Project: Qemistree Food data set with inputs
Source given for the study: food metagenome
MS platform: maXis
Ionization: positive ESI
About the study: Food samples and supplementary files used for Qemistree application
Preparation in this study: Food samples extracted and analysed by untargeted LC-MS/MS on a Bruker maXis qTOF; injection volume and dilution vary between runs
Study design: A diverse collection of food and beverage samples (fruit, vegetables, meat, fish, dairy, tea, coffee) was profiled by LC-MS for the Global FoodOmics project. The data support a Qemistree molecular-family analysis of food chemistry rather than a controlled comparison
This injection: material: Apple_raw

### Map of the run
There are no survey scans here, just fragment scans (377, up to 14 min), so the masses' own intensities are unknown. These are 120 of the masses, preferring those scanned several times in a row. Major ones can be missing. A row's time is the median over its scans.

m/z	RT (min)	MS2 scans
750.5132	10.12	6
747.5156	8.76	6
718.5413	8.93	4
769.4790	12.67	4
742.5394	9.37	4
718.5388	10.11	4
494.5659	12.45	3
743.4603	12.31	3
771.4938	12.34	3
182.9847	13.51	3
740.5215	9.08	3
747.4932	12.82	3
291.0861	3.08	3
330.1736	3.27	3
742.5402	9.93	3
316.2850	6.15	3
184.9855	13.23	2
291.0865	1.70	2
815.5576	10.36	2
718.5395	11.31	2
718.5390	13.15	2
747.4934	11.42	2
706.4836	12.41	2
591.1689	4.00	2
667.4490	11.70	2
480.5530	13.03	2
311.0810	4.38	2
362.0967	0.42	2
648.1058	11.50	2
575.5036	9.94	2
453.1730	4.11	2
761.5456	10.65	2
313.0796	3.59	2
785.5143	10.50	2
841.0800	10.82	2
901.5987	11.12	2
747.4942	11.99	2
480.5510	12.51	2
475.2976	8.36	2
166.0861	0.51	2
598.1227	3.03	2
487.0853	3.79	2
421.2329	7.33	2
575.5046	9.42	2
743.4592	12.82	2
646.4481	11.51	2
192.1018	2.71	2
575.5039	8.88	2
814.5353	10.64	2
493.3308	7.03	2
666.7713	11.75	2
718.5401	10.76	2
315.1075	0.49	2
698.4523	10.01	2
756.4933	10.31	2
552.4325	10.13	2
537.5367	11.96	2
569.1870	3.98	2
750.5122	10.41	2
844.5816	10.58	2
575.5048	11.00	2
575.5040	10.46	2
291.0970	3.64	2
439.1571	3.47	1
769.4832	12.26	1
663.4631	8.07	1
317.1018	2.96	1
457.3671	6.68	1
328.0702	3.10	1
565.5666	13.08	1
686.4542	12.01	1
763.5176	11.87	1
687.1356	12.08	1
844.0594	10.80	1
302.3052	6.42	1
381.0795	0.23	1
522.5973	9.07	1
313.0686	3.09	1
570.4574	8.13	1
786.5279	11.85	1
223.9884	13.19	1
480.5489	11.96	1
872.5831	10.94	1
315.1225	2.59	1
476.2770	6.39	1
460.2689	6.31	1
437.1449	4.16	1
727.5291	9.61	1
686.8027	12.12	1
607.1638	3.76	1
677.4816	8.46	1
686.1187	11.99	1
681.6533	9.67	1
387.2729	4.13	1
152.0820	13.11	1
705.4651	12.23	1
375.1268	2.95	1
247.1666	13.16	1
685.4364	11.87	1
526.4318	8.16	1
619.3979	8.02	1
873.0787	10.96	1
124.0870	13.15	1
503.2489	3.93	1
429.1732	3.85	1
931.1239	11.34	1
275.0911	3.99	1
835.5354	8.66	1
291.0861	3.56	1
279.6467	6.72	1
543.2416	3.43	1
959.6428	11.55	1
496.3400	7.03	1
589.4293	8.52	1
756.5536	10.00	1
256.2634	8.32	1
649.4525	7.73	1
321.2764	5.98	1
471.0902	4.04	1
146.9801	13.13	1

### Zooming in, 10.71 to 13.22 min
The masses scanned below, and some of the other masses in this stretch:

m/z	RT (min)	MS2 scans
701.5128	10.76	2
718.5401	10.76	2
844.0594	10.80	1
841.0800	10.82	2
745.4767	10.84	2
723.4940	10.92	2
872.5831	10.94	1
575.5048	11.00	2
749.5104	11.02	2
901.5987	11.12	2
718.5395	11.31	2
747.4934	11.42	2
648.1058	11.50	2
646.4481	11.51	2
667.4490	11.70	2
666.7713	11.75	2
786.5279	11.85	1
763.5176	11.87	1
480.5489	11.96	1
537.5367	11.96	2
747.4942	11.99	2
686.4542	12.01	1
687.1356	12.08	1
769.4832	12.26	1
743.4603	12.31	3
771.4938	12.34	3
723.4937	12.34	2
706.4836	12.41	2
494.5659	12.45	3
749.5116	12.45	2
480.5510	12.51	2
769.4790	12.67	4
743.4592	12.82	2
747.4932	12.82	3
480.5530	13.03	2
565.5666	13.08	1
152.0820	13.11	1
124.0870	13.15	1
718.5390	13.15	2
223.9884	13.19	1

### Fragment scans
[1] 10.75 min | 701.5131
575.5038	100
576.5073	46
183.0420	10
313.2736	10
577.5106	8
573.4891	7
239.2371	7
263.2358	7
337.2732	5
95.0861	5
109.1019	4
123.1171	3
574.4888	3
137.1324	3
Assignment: Ion C39H74O8P+, likely [M+H]+ of C39H73O8P; structure open.
Annotated peaks:
- 95.0861 C7H11+
- 183.0420 C5H12O5P+
- 239.2371 C16H31O+
- 263.2358 C18H31O+
- 313.2736 C19H37O3+
- 337.2732 C21H37O3+
- 573.4891 C37H65O4+
- 575.5038 C37H67O4+

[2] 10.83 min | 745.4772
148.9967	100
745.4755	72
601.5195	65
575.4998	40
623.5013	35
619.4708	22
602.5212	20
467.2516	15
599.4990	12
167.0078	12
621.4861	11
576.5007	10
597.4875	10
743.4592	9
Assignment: Best ion formula, uncertain: C41H71NaO8P+. Another ion of the same compound would help confirm this.
Annotated peaks:
- 148.9967 C2H7NaO4P+
- 167.0078 C2H9NaO5P+
- 467.2516 C23H41NaO6P+
- 575.4998 C35H68NaO4+
- 599.4990 C37H68NaO4+
- 621.4861 C39H66NaO4+
- 623.5013 C39H68NaO4+
- 745.4755 precursor

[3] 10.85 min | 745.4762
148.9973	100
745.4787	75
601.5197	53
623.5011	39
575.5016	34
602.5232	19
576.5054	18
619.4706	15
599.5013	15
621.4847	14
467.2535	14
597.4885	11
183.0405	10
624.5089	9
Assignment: Best ion formula, uncertain: C41H71NaO8P+. Another ion of the same compound would help confirm this.
Annotated peaks:
- 148.9973 C2H7NaO4P+
- 621.4847 C39H66NaO4+
- 623.5011 C39H68NaO4+
- 745.4787 precursor

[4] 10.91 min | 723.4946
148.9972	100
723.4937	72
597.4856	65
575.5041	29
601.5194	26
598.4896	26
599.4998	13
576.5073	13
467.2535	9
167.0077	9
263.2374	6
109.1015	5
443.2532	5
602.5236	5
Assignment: [M+Na]+ of C39H73O8P; a weak lead is CCCCCC=CCC=CCCCCCCCC(=O)OCC(COP(=O)(O)OCC)OC(=O)CCCCCCCCCCCCCCC or something close to it.
Annotated peaks:
- 109.1015 C8H13+
- 148.9972 C2H7NaO4P+
- 167.0077 C2H9NaO5P+
- 263.2374 C18H31O+
- 467.2535 C23H41NaO6P+
- 599.4998 C37H68NaO4+
- 601.5194 C37H70NaO4+
- 723.4937 precursor

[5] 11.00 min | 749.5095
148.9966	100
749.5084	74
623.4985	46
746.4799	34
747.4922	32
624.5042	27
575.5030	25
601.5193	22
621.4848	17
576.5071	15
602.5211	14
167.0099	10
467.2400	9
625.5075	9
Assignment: Ion C41H75NaO8P+, likely [M+Na]+ of C41H75O8P; structure open.
Annotated peaks:
- 148.9966 C2H7NaO4P+
- 749.5084 precursor

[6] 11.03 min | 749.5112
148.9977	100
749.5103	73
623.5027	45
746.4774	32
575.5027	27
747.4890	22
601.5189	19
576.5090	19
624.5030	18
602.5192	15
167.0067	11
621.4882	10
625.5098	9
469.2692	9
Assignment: Ion C41H75NaO8P+, likely [M+Na]+ of C41H75O8P; structure open. Class: Glycerophospholipids.
Annotated peaks:
- 148.9977 C2H7NaO4P+
- 749.5103 precursor

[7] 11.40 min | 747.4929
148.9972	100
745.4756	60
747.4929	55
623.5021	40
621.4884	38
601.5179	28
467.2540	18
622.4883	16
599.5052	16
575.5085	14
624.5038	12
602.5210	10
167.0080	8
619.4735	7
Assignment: Ion C41H73NaO8P+, likely [M+Na]+ of C41H73O8P; structure open.
Annotated peaks:
- 148.9972 C2H7NaO4P+
- 167.0080 C2H9NaO5P+
- 599.5052 C39H67O4+
- 623.5021 C39H68NaO4+
- 747.4929 precursor

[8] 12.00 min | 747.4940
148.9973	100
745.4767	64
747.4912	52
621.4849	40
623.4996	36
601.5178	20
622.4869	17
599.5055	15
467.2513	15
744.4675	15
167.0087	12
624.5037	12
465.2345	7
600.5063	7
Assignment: Ion C41H73NaO8P+, likely [M+Na]+ of C41H73O8P; structure open.
Annotated peaks:
- 148.9973 C2H7NaO4P+
- 167.0087 C2H9NaO5P+
- 467.2513 C23H41NaO6P+
- 599.5055 C39H67O4+
- 623.4996 C39H68NaO4+
- 747.4912 precursor

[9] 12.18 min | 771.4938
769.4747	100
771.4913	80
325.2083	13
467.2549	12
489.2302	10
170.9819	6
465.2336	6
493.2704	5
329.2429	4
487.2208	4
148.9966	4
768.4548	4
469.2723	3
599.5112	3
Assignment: Best ion formula, uncertain: C43H73NaO8P+.

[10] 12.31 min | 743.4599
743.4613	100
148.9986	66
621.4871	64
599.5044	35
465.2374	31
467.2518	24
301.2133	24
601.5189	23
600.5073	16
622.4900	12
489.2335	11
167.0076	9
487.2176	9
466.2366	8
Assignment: Best ion formula, uncertain: C41H69NaO8P+. A better scan would help confirm this.
Annotated peaks:
- 167.0076 C2H9NaO5P+
- 301.2133 C18H30NaO2+
- 467.2518 C23H41NaO6P+
- 601.5189 C39H69O4+
- 621.4871 C39H66NaO4+
- 743.4613 precursor

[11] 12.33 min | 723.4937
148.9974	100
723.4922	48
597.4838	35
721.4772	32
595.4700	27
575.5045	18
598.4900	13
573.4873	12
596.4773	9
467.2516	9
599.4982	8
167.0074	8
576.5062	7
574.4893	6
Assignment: [M+Na]+ of C39H73O8P; a weak lead is CCCCCC=CCC=CCCCCCCCC(=O)OCC(COP(=O)(O)OCC)OC(=O)CCCCCCCCCCCCCCC or something close to it. Class: Glycerophospholipids. A better scan would help confirm this.
Annotated peaks:
- 148.9974 C2H7NaO4P+
- 167.0074 C2H9NaO5P+
- 467.2516 C23H41NaO6P+
- 599.4982 C37H68NaO4+
- 723.4922 precursor

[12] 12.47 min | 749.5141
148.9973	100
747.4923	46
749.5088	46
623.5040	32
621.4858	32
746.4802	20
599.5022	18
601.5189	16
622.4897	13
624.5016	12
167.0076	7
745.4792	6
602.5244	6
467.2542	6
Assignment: Ion C41H75NaO8P+, likely [M+Na]+ of C41H75O8P; structure open.
Annotated peaks:
- 148.9973 C2H7NaO4P+
- 167.0076 C2H9NaO5P+
- 749.5088 precursor

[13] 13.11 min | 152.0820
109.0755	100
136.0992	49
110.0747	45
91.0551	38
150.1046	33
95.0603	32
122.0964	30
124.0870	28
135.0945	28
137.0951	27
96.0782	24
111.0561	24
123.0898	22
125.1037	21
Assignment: Best ion formula, uncertain: C7H10N3O+. This spectrum alone may not be enough to confirm it.

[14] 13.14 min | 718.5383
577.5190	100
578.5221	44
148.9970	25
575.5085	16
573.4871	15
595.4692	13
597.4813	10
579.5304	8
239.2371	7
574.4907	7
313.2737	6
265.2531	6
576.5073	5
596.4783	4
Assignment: Level 3: PE 34:1 | C39H76NO8P | [M+H]+.
Annotated peaks:
- 239.2371 C16H31O+
- 265.2531 C18H33O+
- 313.2737 C19H37O3+
- 573.4871 C37H65O4+
- 577.5190 C37H69O4+
- 595.4692 C32H68O7P+

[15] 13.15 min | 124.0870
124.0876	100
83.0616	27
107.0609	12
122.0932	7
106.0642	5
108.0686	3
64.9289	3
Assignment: Composition C6H10N3+; not identified further.

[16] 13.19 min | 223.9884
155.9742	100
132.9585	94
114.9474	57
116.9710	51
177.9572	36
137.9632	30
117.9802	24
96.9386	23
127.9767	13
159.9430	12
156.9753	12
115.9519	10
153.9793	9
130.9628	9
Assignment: Reads as inorganic or metal-containing ion.

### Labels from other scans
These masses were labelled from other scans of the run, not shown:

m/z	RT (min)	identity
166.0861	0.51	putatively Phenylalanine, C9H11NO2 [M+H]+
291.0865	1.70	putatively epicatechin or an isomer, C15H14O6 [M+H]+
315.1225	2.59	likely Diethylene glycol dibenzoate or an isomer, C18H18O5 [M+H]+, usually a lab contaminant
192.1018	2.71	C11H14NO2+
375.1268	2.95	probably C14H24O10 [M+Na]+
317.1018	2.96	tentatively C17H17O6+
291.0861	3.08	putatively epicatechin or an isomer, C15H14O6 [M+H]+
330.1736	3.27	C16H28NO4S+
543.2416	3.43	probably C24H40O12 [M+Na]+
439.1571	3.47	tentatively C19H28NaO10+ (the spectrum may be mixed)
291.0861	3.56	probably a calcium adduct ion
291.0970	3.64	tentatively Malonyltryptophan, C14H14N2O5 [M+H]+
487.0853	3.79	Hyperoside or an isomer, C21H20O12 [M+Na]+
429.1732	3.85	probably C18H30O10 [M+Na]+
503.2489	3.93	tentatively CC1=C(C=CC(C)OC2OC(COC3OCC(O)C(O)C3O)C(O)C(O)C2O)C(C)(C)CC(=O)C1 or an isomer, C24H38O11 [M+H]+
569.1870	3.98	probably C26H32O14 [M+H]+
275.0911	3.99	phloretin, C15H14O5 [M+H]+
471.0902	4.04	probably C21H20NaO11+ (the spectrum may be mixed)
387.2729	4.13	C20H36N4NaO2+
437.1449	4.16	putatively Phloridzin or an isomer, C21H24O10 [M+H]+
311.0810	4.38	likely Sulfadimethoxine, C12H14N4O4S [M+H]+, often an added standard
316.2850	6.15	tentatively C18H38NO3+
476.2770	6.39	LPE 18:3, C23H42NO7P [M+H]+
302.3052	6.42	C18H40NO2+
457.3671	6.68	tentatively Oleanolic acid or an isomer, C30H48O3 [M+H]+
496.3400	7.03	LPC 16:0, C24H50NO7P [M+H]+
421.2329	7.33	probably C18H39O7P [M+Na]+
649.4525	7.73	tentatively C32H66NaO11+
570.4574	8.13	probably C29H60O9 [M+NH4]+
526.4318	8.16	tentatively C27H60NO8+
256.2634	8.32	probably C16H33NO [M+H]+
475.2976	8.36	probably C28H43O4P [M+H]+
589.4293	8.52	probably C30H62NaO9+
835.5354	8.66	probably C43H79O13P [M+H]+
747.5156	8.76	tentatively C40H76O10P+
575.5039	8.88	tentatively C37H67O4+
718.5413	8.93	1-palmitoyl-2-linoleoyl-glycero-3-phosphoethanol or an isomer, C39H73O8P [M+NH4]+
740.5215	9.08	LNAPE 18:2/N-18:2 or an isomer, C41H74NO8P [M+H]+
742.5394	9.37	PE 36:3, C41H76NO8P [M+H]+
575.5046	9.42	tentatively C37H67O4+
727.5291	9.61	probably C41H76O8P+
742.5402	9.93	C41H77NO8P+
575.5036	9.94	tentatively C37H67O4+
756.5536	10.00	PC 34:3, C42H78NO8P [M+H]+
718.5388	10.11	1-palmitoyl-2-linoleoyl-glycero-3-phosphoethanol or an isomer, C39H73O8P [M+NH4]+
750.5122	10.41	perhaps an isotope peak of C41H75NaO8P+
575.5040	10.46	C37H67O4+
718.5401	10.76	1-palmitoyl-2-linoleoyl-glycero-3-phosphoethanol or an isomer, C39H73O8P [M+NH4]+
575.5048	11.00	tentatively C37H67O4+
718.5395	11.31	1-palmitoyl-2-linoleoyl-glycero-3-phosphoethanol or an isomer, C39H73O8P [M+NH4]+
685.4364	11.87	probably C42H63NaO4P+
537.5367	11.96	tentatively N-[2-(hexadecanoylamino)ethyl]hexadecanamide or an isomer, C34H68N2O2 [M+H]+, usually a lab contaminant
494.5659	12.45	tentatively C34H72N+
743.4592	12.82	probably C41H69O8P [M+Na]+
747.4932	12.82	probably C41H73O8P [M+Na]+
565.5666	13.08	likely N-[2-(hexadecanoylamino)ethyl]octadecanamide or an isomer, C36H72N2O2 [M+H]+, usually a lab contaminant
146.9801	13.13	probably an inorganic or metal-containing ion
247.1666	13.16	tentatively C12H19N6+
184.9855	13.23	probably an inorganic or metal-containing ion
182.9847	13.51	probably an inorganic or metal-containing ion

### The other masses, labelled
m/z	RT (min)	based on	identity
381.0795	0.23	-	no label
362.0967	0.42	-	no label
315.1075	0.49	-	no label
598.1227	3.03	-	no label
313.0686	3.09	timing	probably [M+Na]+ of the molecule that gives 291.0861 (putatively epicatechin or an isomer)
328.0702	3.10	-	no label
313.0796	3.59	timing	probably [M+Na]+ of the molecule that gives 291.0970 (tentatively Malonyltryptophan)
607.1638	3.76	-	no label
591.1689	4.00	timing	probably [M+Na]+ of the molecule that gives 569.1870 (C26H32O14)
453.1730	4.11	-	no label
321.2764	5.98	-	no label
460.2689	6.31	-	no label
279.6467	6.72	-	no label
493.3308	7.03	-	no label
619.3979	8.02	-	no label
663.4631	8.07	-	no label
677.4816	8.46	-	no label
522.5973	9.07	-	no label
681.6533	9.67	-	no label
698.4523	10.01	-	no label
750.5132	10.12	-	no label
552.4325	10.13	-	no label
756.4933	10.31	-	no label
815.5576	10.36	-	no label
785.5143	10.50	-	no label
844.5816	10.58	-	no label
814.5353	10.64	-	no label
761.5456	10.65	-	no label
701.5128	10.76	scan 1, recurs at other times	probably C39H73O8P [M+H]+ (perhaps background, or a peak's tail)
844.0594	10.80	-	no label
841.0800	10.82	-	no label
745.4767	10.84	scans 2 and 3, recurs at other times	tentatively C41H71NaO8P+ (perhaps background, or a peak's tail)
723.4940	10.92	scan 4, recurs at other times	tentatively CCCCCC=CCC=CCCCCCCCC(=O)OCC(COP(=O)(O)OCC)OC(=O)CCCCCCCCCCCCCCC or an isomer, C39H73O8P [M+Na]+ (perhaps background, or a peak's tail)
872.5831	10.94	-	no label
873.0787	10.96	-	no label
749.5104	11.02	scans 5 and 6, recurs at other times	probably C41H75O8P [M+Na]+ (perhaps background, or a peak's tail)
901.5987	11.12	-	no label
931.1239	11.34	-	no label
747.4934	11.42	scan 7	probably C41H73O8P [M+Na]+
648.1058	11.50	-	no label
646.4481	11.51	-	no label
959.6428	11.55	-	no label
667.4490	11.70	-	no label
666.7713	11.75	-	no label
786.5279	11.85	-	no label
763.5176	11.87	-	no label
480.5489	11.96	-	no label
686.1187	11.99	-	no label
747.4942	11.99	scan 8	probably C41H73O8P [M+Na]+
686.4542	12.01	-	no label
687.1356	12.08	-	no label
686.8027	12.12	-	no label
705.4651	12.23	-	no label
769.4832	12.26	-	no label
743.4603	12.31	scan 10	tentatively C41H69NaO8P+
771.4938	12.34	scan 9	tentatively C43H73NaO8P+
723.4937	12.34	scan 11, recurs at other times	tentatively CCCCCC=CCC=CCCCCCCCC(=O)OCC(COP(=O)(O)OCC)OC(=O)CCCCCCCCCCCCCCC or an isomer, C39H73O8P [M+Na]+ (perhaps background, or a peak's tail)
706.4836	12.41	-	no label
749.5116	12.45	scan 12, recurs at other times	probably C41H75O8P [M+Na]+ (perhaps background, or a peak's tail)
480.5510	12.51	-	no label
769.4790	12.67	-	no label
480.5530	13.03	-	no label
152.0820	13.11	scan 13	tentatively C7H10N3O+
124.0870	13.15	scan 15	probably C6H10N3+
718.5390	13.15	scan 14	PE 34:1, C39H76NO8P [M+H]+
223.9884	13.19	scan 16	probably an inorganic or metal-containing ion

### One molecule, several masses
- At 3.08 min, 2 masses probably come from one molecule, putatively epicatechin or an isomer (C15H14O6): 291.0861 [M+H]+ and 313.0686 [M+Na]+.
- At 3.64 min, 2 masses probably come from one molecule, tentatively Malonyltryptophan (C14H14N2O5): 291.0970 [M+H]+ and 313.0796 [M+Na]+.
- At 3.98 min, 2 masses probably come from one molecule, C26H32O14: 569.1870 [M+H]+ and 591.1689 [M+Na]+.